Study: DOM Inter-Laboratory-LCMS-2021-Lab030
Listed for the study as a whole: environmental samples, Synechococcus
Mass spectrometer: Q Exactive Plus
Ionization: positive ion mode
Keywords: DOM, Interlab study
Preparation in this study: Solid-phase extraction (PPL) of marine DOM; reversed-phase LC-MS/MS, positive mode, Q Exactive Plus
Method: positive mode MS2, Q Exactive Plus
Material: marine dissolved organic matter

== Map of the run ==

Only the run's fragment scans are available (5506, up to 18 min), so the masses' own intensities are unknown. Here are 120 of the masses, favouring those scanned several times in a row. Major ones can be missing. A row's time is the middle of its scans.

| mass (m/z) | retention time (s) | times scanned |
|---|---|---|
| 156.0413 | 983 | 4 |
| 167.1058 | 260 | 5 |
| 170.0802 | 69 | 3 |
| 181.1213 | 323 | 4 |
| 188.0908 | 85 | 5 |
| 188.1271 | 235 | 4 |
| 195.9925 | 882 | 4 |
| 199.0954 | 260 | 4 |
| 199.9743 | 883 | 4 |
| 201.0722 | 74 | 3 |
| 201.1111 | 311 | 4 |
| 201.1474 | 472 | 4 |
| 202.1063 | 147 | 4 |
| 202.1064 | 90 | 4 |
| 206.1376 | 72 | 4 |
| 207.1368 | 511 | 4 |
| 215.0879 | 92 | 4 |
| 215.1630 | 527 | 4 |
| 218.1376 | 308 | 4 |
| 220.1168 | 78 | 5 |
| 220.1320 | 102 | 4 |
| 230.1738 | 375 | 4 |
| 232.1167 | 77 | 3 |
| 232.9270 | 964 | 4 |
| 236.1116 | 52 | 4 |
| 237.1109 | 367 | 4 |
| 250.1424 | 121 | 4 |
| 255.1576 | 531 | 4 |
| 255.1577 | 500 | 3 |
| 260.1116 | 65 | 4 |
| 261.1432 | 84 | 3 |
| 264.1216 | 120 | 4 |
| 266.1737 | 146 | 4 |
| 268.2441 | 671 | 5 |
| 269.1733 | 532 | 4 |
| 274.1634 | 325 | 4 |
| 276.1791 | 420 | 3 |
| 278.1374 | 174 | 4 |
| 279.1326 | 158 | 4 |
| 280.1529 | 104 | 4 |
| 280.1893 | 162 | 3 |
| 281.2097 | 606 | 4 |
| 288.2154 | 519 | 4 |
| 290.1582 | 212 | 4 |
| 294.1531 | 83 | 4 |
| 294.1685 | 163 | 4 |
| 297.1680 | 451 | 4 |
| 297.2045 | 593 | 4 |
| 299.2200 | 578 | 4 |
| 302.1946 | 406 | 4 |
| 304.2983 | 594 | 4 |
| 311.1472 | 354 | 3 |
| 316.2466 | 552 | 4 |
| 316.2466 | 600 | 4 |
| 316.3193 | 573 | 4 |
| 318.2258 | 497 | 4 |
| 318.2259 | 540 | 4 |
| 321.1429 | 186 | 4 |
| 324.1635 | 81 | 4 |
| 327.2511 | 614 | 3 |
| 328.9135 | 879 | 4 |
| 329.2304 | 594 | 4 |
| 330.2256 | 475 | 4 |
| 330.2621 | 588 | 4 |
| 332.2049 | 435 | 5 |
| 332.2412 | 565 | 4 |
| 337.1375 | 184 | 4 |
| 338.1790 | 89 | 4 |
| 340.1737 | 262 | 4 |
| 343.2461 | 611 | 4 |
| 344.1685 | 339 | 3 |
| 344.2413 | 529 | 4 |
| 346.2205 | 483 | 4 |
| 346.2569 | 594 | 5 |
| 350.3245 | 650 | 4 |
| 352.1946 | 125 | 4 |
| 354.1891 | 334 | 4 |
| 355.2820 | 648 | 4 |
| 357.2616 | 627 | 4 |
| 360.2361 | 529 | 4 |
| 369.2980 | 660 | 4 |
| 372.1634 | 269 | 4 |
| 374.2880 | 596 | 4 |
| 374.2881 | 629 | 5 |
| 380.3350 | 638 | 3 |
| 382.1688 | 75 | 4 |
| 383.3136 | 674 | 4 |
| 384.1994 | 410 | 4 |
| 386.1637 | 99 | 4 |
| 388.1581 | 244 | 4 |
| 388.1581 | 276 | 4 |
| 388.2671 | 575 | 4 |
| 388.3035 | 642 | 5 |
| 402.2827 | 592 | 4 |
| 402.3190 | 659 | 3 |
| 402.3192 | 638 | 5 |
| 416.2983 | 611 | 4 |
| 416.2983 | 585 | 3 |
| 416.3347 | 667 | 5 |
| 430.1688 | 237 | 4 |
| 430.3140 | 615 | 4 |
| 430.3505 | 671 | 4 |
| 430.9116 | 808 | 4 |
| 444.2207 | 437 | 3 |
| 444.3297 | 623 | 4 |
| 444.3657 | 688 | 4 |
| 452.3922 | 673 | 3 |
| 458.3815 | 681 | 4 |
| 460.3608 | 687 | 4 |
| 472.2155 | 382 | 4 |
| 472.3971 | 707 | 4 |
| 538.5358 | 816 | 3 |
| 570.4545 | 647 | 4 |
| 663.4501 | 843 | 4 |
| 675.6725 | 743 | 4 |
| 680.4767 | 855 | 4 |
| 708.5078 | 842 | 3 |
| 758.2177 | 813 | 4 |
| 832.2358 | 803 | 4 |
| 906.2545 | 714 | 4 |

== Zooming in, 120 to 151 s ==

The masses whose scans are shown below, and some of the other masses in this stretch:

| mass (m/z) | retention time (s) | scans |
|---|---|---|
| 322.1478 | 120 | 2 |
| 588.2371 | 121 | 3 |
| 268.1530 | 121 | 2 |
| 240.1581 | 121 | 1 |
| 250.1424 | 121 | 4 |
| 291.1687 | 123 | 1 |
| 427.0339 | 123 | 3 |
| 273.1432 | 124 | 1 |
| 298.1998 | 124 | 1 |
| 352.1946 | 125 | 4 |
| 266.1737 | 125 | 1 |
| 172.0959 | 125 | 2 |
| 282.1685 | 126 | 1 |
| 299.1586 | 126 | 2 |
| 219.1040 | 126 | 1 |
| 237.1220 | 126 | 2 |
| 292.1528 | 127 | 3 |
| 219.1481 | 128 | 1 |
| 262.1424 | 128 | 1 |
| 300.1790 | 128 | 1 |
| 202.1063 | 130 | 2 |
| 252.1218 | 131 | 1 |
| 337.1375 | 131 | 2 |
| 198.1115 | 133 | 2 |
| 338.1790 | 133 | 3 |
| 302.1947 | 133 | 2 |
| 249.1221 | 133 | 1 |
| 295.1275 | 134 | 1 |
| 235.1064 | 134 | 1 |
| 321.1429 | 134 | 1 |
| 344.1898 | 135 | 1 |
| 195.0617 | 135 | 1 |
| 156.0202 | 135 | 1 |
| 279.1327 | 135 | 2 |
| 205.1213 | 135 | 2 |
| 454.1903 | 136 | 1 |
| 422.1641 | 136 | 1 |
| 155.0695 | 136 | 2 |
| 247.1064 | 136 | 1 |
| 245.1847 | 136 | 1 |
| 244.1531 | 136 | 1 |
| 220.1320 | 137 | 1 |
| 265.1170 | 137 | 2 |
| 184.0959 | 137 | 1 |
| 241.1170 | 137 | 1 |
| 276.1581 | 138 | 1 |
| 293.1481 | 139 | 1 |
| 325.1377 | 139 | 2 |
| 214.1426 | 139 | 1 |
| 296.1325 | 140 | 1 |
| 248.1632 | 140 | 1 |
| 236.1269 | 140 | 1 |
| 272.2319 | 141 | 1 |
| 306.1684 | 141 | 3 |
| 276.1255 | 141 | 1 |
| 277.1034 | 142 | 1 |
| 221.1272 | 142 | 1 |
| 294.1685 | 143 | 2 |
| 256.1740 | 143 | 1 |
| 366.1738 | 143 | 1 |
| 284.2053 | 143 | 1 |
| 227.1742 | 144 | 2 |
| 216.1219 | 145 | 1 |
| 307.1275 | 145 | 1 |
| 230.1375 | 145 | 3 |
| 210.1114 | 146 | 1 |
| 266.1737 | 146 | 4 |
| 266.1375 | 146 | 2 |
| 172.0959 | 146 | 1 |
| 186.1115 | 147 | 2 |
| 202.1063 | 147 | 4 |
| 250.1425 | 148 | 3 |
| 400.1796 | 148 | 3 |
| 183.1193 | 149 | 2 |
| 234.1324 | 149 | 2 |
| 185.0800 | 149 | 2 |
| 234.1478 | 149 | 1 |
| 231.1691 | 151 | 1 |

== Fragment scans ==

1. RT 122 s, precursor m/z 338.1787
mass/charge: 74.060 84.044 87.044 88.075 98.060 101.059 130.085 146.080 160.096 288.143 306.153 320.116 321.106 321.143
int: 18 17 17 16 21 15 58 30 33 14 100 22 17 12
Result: C14H28NO8+; most likely C14H27NO8 as [M+H]+. No structure assigned. Likely class: Organooxygen compounds.
Peaks: m/z 74.060 C3H8NO+; m/z 84.044 C4H6NO+; m/z 87.044 C4H7O2+; m/z 88.075 C4H10NO+; m/z 98.060 C5H8NO+; m/z 101.059 C5H9O2+; m/z 130.085 C6H12NO2+; m/z 146.080 C6H12NO3+ loss of C8H16O5; m/z 160.096 C7H14NO3+ loss of C7H14O5; m/z 288.143 C13H22NO6+; m/z 306.153 C13H24NO7+ loss of CH4O

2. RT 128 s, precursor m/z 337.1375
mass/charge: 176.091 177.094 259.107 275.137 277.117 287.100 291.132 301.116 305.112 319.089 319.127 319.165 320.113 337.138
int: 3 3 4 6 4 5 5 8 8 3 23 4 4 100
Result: C16H21N2O6+; most likely C16H20N2O6 as [M+H]+. No structure assigned.
Peaks: m/z 176.091 C7H14NO4+ loss of C9H7NO2; m/z 259.107 C14H15N2O3+ loss of C2H6O3; m/z 275.137 C15H19N2O3+ loss of CH2O3; m/z 277.117 C14H17N2O4+ loss of C2H4O2; m/z 287.100 C15H15N2O4+; m/z 291.132 C15H19N2O4+ loss of CH2O2; m/z 301.116 C16H17N2O4+ loss of 2 H2O; m/z 305.112 C15H17N2O5+ loss of CH4O; m/z 319.127 C16H19N2O5+ loss of H2O; m/z 337.138 C16H21N2O6+ (precursor)

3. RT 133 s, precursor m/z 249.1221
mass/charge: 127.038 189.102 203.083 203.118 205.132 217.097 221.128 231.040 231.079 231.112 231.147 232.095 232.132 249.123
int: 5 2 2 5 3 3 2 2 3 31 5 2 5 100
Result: Composition C13H17N2O3+; not identified further.
Peaks: m/z 127.038 C6H7O3+ loss of C7H10N2; m/z 189.102 C11H13N2O+ loss of C2H4O2; m/z 203.118 C12H15N2O+ loss of CH2O2; m/z 205.132 C12H17N2O+ loss of CO2; m/z 217.097 C12H13N2O2+ loss of CH4O; m/z 221.128 C12H17N2O2+ loss of CO; m/z 231.112 C13H15N2O2+ loss of H2O; m/z 232.095 C13H14NO3+ loss of NH3; m/z 249.123 C13H17N2O3+ (precursor)

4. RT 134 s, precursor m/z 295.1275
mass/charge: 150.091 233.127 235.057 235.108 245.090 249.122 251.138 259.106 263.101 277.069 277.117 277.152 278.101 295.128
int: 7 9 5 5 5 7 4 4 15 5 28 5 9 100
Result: Composition C14H19N2O5+; not identified further.
Peaks: m/z 150.091 C9H12NO+ loss of C5H7NO4; m/z 233.127 C13H17N2O2+ loss of CH2O3; m/z 245.090 C13H13N2O3+; m/z 249.122 C13H17N2O3+ loss of CH2O2; m/z 251.138 C13H19N2O3+ loss of CO2; m/z 259.106 C14H15N2O3+ loss of 2 H2O; m/z 263.101 C13H15N2O4+ loss of CH4O; m/z 277.117 C14H17N2O4+ loss of H2O; m/z 278.101 C14H16NO5+ loss of NH3; m/z 295.128 C14H19N2O5+ (precursor)

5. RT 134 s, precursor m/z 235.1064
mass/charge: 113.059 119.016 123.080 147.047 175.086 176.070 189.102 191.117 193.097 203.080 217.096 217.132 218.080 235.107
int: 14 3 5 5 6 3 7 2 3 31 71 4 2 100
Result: Composition C12H15N2O3+; not identified further.
Peaks: m/z 113.059 C6H9O2+ loss of C6H6N2O; m/z 123.080 C8H11O+ loss of C4H4N2O2; m/z 175.086 C10H11N2O+ loss of C2H4O2; m/z 189.102 C11H13N2O+ loss of CH2O2; m/z 203.080 C11H11N2O2+ loss of CH4O; m/z 217.096 C12H13N2O2+ loss of H2O; m/z 235.107 C12H15N2O3+ (precursor)

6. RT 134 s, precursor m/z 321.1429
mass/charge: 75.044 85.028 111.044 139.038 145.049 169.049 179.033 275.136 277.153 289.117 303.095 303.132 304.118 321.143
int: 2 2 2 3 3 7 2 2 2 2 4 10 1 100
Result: Composition C16H21N2O5+; not identified further.
Peaks: m/z 75.044 C3H7O2+; m/z 85.028 C4H5O2+; m/z 111.044 C6H7O2+; m/z 139.038 C7H7O3+ loss of C9H14N2O2; m/z 145.049 C6H9O4+ loss of C10H12N2O; m/z 169.049 C8H9O4+ loss of C8H12N2O; m/z 179.033 C9H7O4+ loss of C7H14N2O; m/z 277.153 C15H21N2O3+ loss of CO2; m/z 289.117 C15H17N2O4+ loss of CH4O; m/z 303.132 C16H19N2O4+ loss of H2O; m/z 321.143 C16H21N2O5+ (precursor)

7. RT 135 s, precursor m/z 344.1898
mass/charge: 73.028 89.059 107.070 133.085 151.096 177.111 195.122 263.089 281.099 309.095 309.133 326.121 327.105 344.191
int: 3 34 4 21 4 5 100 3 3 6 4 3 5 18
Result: C13H30NO9+; most likely C13H26O9 as [M+NH4]+. No structure assigned. Likely class: Organooxygen compounds.
Peaks: m/z 89.059 C4H9O2+; m/z 133.085 C6H13O3+; m/z 177.111 C8H17O4+ loss of C5H13NO5; m/z 195.122 C8H19O5+ loss of C5H11NO4; m/z 344.191 C13H30NO9+ (precursor)
Structure candidates for C13H26O9 [M+NH4]+, most likely first: OCCOCCOCCOCCOC1OCC(O)C(O)C1O (in silico): 0.13; OCCOCCOCCOCCOC1OC(CO)C(O)C1O (in silico): 0.04; something else: 0.83

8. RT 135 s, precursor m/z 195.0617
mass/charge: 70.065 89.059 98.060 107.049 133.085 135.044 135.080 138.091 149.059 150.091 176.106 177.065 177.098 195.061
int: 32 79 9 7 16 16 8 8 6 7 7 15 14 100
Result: Small ions: 89.059 C4H9O2+. Commonly read as 89.059 (polyethylene glycol unit), though other structures fit.

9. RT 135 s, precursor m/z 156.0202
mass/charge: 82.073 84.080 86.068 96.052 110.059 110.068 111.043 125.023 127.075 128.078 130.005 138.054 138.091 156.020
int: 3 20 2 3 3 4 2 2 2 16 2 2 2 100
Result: No annotation.

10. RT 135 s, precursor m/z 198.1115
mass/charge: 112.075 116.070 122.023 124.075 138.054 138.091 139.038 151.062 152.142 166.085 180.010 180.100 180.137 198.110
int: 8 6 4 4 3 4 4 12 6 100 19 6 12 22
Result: C10H16NO3+; most likely C10H15NO3 as [M+H]+. No structure assigned.
Peaks: m/z 112.075 C6H10NO+ loss of C4H6O2; m/z 116.070 C5H10NO2+ loss of C5H6O; m/z 151.062 C8H9NO2+•; m/z 166.085 C9H12NO2+ loss of CH4O; m/z 180.100 C10H14NO2+ loss of H2O; m/z 198.110 C10H16NO3+ (precursor)

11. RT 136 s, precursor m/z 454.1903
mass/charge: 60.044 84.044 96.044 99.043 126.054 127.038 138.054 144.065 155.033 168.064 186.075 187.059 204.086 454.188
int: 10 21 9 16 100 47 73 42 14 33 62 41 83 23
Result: C18H32NO12+; most likely C18H31NO12 as [M+H]+. No structure assigned. Likely class: Organooxygen compounds.
Peaks: m/z 60.044 C2H6NO+; m/z 84.044 C4H6NO+; m/z 96.044 C5H6NO+; m/z 99.043 C5H7O2+; m/z 126.054 C6H8NO2+; m/z 127.038 C6H7O3+; m/z 138.054 C7H8NO2+; m/z 144.065 C6H10NO3+; m/z 155.033 C7H7O4+; m/z 168.064 C8H10NO3+; m/z 186.075 C8H12NO4+; m/z 187.059 C8H11O5+; m/z 204.086 C8H14NO5+; m/z 454.188 C18H32NO12+ (precursor)

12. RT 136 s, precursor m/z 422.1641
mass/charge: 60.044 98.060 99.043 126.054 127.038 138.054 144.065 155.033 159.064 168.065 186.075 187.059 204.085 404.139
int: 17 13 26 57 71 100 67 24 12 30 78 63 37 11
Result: Composition C17H28NO11+; not identified further. Likely class: Organooxygen compounds.
Peaks: m/z 60.044 C2H6NO+; m/z 98.060 C5H8NO+; m/z 99.043 C5H7O2+; m/z 126.054 C6H8NO2+; m/z 127.038 C6H7O3+; m/z 138.054 C7H8NO2+; m/z 144.065 C6H10NO3+; m/z 155.033 C7H7O4+; m/z 159.064 C7H11O4+; m/z 168.065 C8H10NO3+; m/z 186.075 C8H12NO4+; m/z 187.059 C8H11O5+; m/z 204.085 C8H14NO5+

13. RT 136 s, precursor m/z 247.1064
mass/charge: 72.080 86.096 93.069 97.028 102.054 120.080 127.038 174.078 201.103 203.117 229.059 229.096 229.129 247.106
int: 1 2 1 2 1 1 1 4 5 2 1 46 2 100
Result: Composition C13H15N2O3+; not identified further.
Peaks: m/z 203.117 C12H15N2O+ loss of CO2; m/z 229.096 C13H13N2O2+ loss of H2O; m/z 247.106 C13H15N2O3+ (precursor)

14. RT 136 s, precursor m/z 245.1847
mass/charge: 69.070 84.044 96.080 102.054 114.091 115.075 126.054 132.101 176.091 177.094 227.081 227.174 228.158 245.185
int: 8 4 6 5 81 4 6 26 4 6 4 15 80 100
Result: Likely N-(6-aminohexanoyl)-6-aminohexanoic acid, NCCCCCC(=O)NCCCCCC(=O)O (C12H24N2O3, [M+H]+). Likely class: Fatty Acyls.
Peaks: m/z 69.070 C5H9+ loss of C7H16N2O3; m/z 84.044 C4H6NO+ loss of C8H19NO2; m/z 96.080 C6H10N+ loss of C6H15NO3; m/z 102.054 C4H8NO2+ loss of C8H17NO; m/z 114.091 C6H12NO+ loss of C6H13NO2; m/z 115.075 C6H11O2+ loss of C6H14N2O; m/z 126.054 C6H8NO2+; m/z 132.101 C6H14NO2+ loss of C6H11NO; m/z 227.174 C12H23N2O2+ loss of H2O; m/z 228.158 C12H22NO3+ loss of NH3; m/z 245.185 C12H25N2O3+ (precursor)
Structure candidates for C12H24N2O3 [M+H]+, most likely first: N-(6-aminohexanoyl)-6-aminohexanoic acid, NCCCCCC(=O)NCCCCCC(=O)O: 0.72; something else: 0.28

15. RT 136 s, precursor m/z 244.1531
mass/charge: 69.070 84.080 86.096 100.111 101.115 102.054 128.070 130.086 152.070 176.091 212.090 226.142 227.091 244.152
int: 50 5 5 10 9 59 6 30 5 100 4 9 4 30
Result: Composition C12H22NO4+; not identified further. Likely class: Carboxylic acids and derivatives.
Peaks: m/z 69.070 C5H9+ loss of C7H13NO4; m/z 84.080 C5H10N+ loss of C7H12O4; m/z 86.096 C5H12N+ loss of C7H10O4; m/z 100.111 C6H14N+ loss of C6H8O4; m/z 102.054 C4H8NO2+ loss of C8H14O2; m/z 128.070 C6H10NO2+ loss of C6H12O2; m/z 130.086 C6H12NO2+ loss of C6H10O2; m/z 176.091 C7H14NO4+ loss of C5H8; m/z 226.142 C12H20NO3+ loss of H2O; m/z 244.152 C12H22NO4+ (precursor)

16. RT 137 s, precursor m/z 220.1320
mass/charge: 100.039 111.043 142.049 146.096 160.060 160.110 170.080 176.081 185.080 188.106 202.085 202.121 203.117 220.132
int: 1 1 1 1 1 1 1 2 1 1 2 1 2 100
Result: Tentative composition C13H18NO2+. A better scan would help confirm this.

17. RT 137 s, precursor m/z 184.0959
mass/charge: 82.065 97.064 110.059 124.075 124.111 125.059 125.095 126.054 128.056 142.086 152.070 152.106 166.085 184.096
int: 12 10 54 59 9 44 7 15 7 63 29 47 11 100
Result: Composition C9H14NO3+; not identified further.
Peaks: m/z 82.065 C5H8N+ loss of C4H6O3; m/z 97.064 C6H9O+ loss of C3H5NO2; m/z 110.059 C6H8NO+ loss of C3H6O2; m/z 124.075 C7H10NO+ loss of C2H4O2; m/z 125.059 C7H9O2+ loss of C2H5NO; m/z 125.095 C8H13O+ loss of CHNO2; m/z 126.054 C6H8NO2+ loss of C3H6O; m/z 142.086 C7H12NO2+ loss of C2H2O; m/z 152.070 C8H10NO2+ loss of CH4O; m/z 166.085 C9H12NO2+ loss of H2O; m/z 184.096 C9H14NO3+ (precursor)

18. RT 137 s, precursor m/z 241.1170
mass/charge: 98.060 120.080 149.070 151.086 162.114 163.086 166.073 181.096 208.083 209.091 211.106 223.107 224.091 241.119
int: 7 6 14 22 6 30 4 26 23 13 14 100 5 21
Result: C11H17N2O4+; most likely C11H16N2O4 as [M+H]+. No structure assigned. Likely class: Benzene and substituted derivatives.
Peaks: m/z 98.060 C5H8NO+ loss of C6H9NO3; m/z 120.080 C8H10N+ loss of C3H7NO4; m/z 149.070 C8H9N2O+ loss of C3H8O3; m/z 151.086 C8H11N2O+ loss of C3H6O3; m/z 163.086 C9H11N2O+ loss of C2H6O3; m/z 181.096 C9H13N2O2+ loss of C2H4O2; m/z 208.083 C10H12N2O3+•; m/z 209.091 C10H13N2O3+ loss of CH4O; m/z 211.106 C10H15N2O3+ loss of CH2O; m/z 223.107 C11H15N2O3+ loss of H2O; m/z 224.091 C11H14NO4+ loss of NH3; m/z 241.119 C11H17N2O4+ (precursor)

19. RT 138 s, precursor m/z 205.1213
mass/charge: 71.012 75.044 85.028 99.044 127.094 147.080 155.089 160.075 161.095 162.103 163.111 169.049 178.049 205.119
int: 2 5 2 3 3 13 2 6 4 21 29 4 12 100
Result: Neutral losses: C2H2O to 163.111. Candidate ion formulas, none certain: C13H17O2+ 0.56. If C13H17O2+: assigned ions: 163.111 C11H15O+, 161.095 C11H13O+, 147.080 C10H11O+, 99.044 C5H7O2+, 85.028 C4H5O2+, 75.044 C3H7O2+, 71.012 C3H3O2+.

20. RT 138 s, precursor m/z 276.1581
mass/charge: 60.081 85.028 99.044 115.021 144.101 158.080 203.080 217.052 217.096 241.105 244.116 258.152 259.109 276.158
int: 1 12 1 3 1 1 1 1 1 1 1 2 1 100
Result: Tentative composition C16H22NO3+.
Peaks: m/z 60.081 C3H10N+; m/z 85.028 C4H5O2+ loss of C12H17NO; m/z 99.044 C5H7O2+ loss of C11H15NO; m/z 144.101 C7H14NO2+ loss of C9H8O; m/z 158.080 C7H12NO3+ loss of C9H10; m/z 276.158 C16H22NO3+ (precursor)

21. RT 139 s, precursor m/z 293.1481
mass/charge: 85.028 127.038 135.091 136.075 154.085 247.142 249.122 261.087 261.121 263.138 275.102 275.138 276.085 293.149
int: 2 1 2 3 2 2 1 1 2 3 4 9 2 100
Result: Composition C15H21N2O4+; not identified further.
Peaks: m/z 85.028 C4H5O2+; m/z 127.038 C6H7O3+ loss of C9H14N2O; m/z 135.091 C8H11N2+ loss of C7H10O4; m/z 136.075 C8H10NO+ loss of C7H11NO3; m/z 154.085 C8H12NO2+ loss of C7H9NO2; m/z 247.142 C14H19N2O2+ loss of CH2O2; m/z 249.122 C13H17N2O3+ loss of C2H4O; m/z 263.138 C14H19N2O3+ loss of CH2O; m/z 275.138 C15H19N2O3+ loss of H2O; m/z 293.149 C15H21N2O4+ (precursor)

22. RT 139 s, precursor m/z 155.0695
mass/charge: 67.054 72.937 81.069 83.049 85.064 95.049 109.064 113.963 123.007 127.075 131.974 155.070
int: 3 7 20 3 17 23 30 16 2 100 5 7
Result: Composition C8H11O3+; not identified further.
Peaks: m/z 81.069 C6H9+ loss of C2H2O3; m/z 85.064 C5H9O+ loss of C3H2O2; m/z 95.049 C6H7O+ loss of C2H4O2; m/z 109.064 C7H9O+ loss of CH2O2; m/z 127.075 C7H11O2+ loss of CO; m/z 155.070 C8H11O3+ (precursor)

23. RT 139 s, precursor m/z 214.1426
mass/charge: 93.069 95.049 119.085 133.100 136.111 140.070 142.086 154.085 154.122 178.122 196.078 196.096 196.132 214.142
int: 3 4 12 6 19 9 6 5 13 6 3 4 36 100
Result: Composition C11H20NO3+; not identified further.
Peaks: m/z 93.069 C7H9+ loss of C4H11NO3; m/z 95.049 C6H7O+ loss of C5H13NO2; m/z 119.085 C9H11+; m/z 133.100 C10H13+; m/z 136.111 C9H14N+ loss of C2H6O3; m/z 140.070 C7H10NO2+ loss of C4H10O; m/z 142.086 C7H12NO2+ loss of C4H8O; m/z 154.085 C8H12NO2+ loss of C3H8O; m/z 154.122 C9H16NO+ loss of C2H4O2; m/z 178.122 C11H16NO+ loss of 2 H2O; m/z 196.132 C11H18NO2+ loss of H2O; m/z 214.142 C11H20NO3+ (precursor)

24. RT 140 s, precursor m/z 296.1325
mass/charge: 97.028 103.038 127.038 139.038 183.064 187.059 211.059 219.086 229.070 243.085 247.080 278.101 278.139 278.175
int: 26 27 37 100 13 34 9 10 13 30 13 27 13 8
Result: Tentative composition C11H22NO8+.
Peaks: m/z 97.028 C5H5O2+; m/z 103.038 C4H7O3+ loss of C7H15NO5; m/z 127.038 C6H7O3+; m/z 139.038 C7H7O3+; m/z 183.064 C9H11O4+; m/z 187.059 C8H11O5+; m/z 211.059 C10H11O5+; m/z 219.086 C9H15O6+ loss of C2H7NO2; m/z 229.070 C10H13O6+; m/z 243.085 C11H15O6+ loss of 2 H2O + NH3; m/z 247.080 C10H15O7+

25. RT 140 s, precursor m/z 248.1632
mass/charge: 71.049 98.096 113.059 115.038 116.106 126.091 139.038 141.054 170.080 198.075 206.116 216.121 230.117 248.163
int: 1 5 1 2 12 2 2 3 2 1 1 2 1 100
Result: C15H22NO2+; most likely C15H21NO2 as [M+H]+. No structure assigned.
Peaks: m/z 71.049 C4H7O+ loss of C11H15NO; m/z 98.096 C6H12N+ loss of C9H10O2; m/z 113.059 C6H9O2+ loss of C9H13N; m/z 116.106 C6H14NO+ loss of C9H8O; m/z 126.091 C7H12NO+ loss of C8H10O; m/z 206.116 C12H16NO2+ loss of C3H6; m/z 248.163 C15H22NO2+ (precursor)
Structure candidates for C15H21NO2 [M+H]+, most likely first: Indenolol, CC(C)NCC(O)COc1cccc2c1C=CC2: 0.12; something else: 0.88

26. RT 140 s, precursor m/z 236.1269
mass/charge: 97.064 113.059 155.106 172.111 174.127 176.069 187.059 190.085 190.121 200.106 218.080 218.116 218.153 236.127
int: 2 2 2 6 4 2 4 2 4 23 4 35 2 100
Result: C13H18NO3+; most likely C13H17NO3 as [M+H]+. No structure assigned.
Peaks: m/z 97.064 C6H9O+ loss of C7H9NO2; m/z 113.059 C6H9O2+ loss of C7H9NO; m/z 155.106 C9H15O2+ loss of C4H3NO; m/z 172.111 C12H14N+ loss of CH2O2 + H2O; m/z 174.127 C12H16N+ loss of CH2O3; m/z 176.069 C10H10NO2+ loss of C3H8O; m/z 190.085 C11H12NO2+ loss of C2H6O; m/z 190.121 C12H16NO+ loss of CH2O2; m/z 200.106 C13H14NO+ loss of 2 H2O; m/z 218.116 C13H16NO2+ loss of H2O; m/z 236.127 C13H18NO3+ (precursor)
Structure candidates for C13H17NO3 [M+H]+, most likely first: Virosine B, O=C1C=C2CC3C(O)CC2(O1)C1CCCCN31: 0.08; O=C1C=C2CC(O)C3CC2(O1)C1CCCCN31: 0.04; something else: 0.88

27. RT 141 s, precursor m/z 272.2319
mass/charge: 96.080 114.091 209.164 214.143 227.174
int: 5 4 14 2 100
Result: Neutral losses: C2H7N to 227.174. Candidate ion formulas, none certain: C14H30N3O2+ 0.73. The first would be C14H29N3O2 as [M+H]+. If C14H30N3O2+: peaks explained: 227.174 C12H23N2O2+, 209.164 C12H21N2O+, 114.091 C6H12NO+, 96.080 C6H10N+.

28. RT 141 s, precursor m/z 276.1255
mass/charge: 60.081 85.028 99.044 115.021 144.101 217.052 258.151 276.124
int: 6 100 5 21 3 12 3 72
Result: Tentative composition C12H22NO4S+.
Peaks: m/z 60.081 C3H10N+; m/z 85.028 C4H5O2+ loss of C8H17NO2S; m/z 99.044 C5H7O2+ loss of C7H15NO2S; m/z 115.021 C5H7OS+ loss of C7H15NO3; m/z 217.052 C9H13O4S+ loss of C3H9N; m/z 276.124 C12H22NO4S+ (precursor)

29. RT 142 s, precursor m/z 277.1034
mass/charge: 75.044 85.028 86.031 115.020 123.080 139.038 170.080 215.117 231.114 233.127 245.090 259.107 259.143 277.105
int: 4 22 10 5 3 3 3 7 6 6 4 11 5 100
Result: Small ions: 170.080 C8H12NO3+, 139.038 C7H7O3+, 123.080 C8H11O+, 85.028 C4H5O2+, 75.044 C3H7O2+.

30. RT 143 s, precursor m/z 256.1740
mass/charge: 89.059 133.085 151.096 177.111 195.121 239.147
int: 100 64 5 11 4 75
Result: Best structure, with high confidence: pentaethylene glycol, OCCOCCOCCOCCOCCO (C10H22O6, [M+NH4]+). Likely class: Organooxygen compounds.
Peaks: m/z 89.059 C4H9O2+; m/z 133.085 C6H13O3+; m/z 151.096 C6H15O4+ loss of C4H11NO2; m/z 177.111 C8H17O4+; m/z 239.147 C10H23O6+ loss of NH3
Structure candidates for C10H22O6 [M+NH4]+, most likely first: pentaethylene glycol, OCCOCCOCCOCCOCCO: 0.91; something else: 0.09

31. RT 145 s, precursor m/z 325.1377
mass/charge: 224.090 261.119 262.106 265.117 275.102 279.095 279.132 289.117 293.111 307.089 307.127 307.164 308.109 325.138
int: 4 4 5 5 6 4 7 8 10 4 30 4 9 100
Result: Composition C15H21N2O6+; not identified further.
Peaks: m/z 224.090 C11H14NO4+ loss of C4H7NO2; m/z 262.106 C14H16NO4+ loss of CH5NO2; m/z 265.117 C13H17N2O4+ loss of C2H4O2; m/z 275.102 C14H15N2O4+; m/z 279.095 C13H15N2O5+ loss of C2H6O; m/z 279.132 C14H19N2O4+ loss of CH2O2; m/z 289.117 C15H17N2O4+ loss of 2 H2O; m/z 293.111 C14H17N2O5+ loss of CH4O; m/z 307.127 C15H19N2O5+ loss of H2O; m/z 325.138 C15H21N2O6+ (precursor)

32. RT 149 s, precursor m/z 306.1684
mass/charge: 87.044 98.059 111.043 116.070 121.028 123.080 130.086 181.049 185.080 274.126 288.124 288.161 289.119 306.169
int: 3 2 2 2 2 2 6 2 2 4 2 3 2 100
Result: Composition C17H24NO4+; not identified further.
Peaks: m/z 87.044 C4H7O2+; m/z 98.059 C5H8NO+; m/z 111.043 C6H7O2+ loss of C11H17NO2; m/z 116.070 C5H10NO2+ loss of C12H14O2; m/z 121.028 C7H5O2+ loss of C10H19NO2; m/z 123.080 C8H11O+ loss of C9H13NO3; m/z 130.086 C6H12NO2+ loss of C11H12O2; m/z 181.049 C9H9O4+ loss of C8H15N; m/z 185.080 C9H13O4+ loss of C8H11N; m/z 306.169 C17H24NO4+ (precursor)

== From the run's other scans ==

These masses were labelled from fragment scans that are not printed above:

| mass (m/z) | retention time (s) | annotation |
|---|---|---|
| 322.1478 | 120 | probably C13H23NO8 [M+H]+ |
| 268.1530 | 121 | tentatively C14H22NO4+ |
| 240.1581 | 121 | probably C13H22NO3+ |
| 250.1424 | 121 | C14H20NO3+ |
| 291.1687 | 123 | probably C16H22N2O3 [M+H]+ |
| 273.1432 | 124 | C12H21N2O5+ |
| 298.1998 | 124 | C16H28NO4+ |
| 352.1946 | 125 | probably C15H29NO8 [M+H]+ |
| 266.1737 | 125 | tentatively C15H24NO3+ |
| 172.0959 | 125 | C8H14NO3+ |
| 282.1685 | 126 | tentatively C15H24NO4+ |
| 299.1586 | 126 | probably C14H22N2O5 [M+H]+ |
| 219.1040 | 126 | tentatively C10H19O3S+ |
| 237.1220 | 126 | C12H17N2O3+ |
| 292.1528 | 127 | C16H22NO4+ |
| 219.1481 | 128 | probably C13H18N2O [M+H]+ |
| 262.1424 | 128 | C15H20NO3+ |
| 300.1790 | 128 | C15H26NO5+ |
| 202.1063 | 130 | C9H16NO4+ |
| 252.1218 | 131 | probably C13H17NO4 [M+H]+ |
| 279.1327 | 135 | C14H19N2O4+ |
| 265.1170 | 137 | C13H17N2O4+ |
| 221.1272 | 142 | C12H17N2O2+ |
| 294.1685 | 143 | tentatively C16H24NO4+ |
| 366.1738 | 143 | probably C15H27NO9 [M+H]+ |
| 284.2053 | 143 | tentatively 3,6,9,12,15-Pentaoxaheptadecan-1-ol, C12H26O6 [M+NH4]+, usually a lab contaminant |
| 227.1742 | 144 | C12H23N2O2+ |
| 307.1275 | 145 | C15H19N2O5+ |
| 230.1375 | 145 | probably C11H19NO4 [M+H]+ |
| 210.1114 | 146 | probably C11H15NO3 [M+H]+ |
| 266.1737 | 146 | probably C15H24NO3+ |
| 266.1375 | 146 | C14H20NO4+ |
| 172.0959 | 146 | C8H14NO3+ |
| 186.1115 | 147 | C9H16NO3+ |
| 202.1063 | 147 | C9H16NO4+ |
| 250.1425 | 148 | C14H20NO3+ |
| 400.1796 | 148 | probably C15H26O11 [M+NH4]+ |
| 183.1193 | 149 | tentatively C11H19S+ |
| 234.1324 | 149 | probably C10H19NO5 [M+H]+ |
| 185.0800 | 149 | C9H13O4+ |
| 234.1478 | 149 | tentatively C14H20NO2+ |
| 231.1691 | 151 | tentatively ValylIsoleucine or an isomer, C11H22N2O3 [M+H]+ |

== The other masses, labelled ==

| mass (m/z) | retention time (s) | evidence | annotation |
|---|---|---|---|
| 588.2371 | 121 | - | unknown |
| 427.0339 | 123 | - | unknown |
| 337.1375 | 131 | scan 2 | probably C16H20N2O6 [M+H]+ |
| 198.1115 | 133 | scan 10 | probably C10H15NO3 [M+H]+ |
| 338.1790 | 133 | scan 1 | probably C14H27NO8 [M+H]+ |
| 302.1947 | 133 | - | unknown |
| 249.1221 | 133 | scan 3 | C13H17N2O3+ |
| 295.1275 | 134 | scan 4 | C14H19N2O5+ |
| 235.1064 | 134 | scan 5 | C12H15N2O3+ |
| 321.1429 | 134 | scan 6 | C16H21N2O5+ |
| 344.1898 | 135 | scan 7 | probably C13H26O9 [M+NH4]+ |
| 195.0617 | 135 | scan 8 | unknown |
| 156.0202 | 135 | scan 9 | unknown |
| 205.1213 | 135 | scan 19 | unknown |
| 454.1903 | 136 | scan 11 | probably C18H31NO12 [M+H]+ |
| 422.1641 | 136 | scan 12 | C17H28NO11+ |
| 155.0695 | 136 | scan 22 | C8H11O3+ |
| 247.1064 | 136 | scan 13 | C13H15N2O3+ |
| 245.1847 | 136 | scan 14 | likely N-(6-aminohexanoyl)-6-aminohexanoic acid, C12H24N2O3 [M+H]+, usually a lab contaminant |
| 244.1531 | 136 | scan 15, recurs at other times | C12H22NO4+ (perhaps background, or a peak's tail) |
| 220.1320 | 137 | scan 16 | tentatively C13H18NO2+ |
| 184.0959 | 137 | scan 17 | C9H14NO3+ |
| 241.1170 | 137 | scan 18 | probably C11H16N2O4 [M+H]+ |
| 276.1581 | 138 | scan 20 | tentatively C16H22NO3+ |
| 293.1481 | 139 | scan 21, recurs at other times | C15H21N2O4+ (perhaps background, or a peak's tail) |
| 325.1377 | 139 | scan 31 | C15H21N2O6+ |
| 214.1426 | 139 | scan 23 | C11H20NO3+ |
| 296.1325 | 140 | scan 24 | tentatively C11H22NO8+ |
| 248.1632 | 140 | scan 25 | probably C15H21NO2 [M+H]+ |
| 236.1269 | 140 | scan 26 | probably C13H17NO3 [M+H]+ |
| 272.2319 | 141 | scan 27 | unknown |
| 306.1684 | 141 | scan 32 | C17H24NO4+ |
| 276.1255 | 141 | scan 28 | tentatively C12H22NO4S+ |
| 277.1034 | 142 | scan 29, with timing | probably [M+K]+ of the molecule that gives 256.1740 (pentaethylene glycol), usually a lab contaminant |
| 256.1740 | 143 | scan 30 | pentaethylene glycol, C10H22O6 [M+NH4]+, usually a lab contaminant |
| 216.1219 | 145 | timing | probably [M+H-H2O]+ of the molecule that gives 234.1324 (C10H19NO5) |

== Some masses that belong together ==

- At 143 s, 2 masses probably come from one molecule, pentaethylene glycol (C10H22O6), usually a lab contaminant: 256.1740 [M+NH4]+ and 277.1034 [M+K]+.
- At 149 s, 2 masses probably come from one molecule, C10H19NO5: 234.1324 [M+H]+ and 216.1219 [M+H-H2O]+.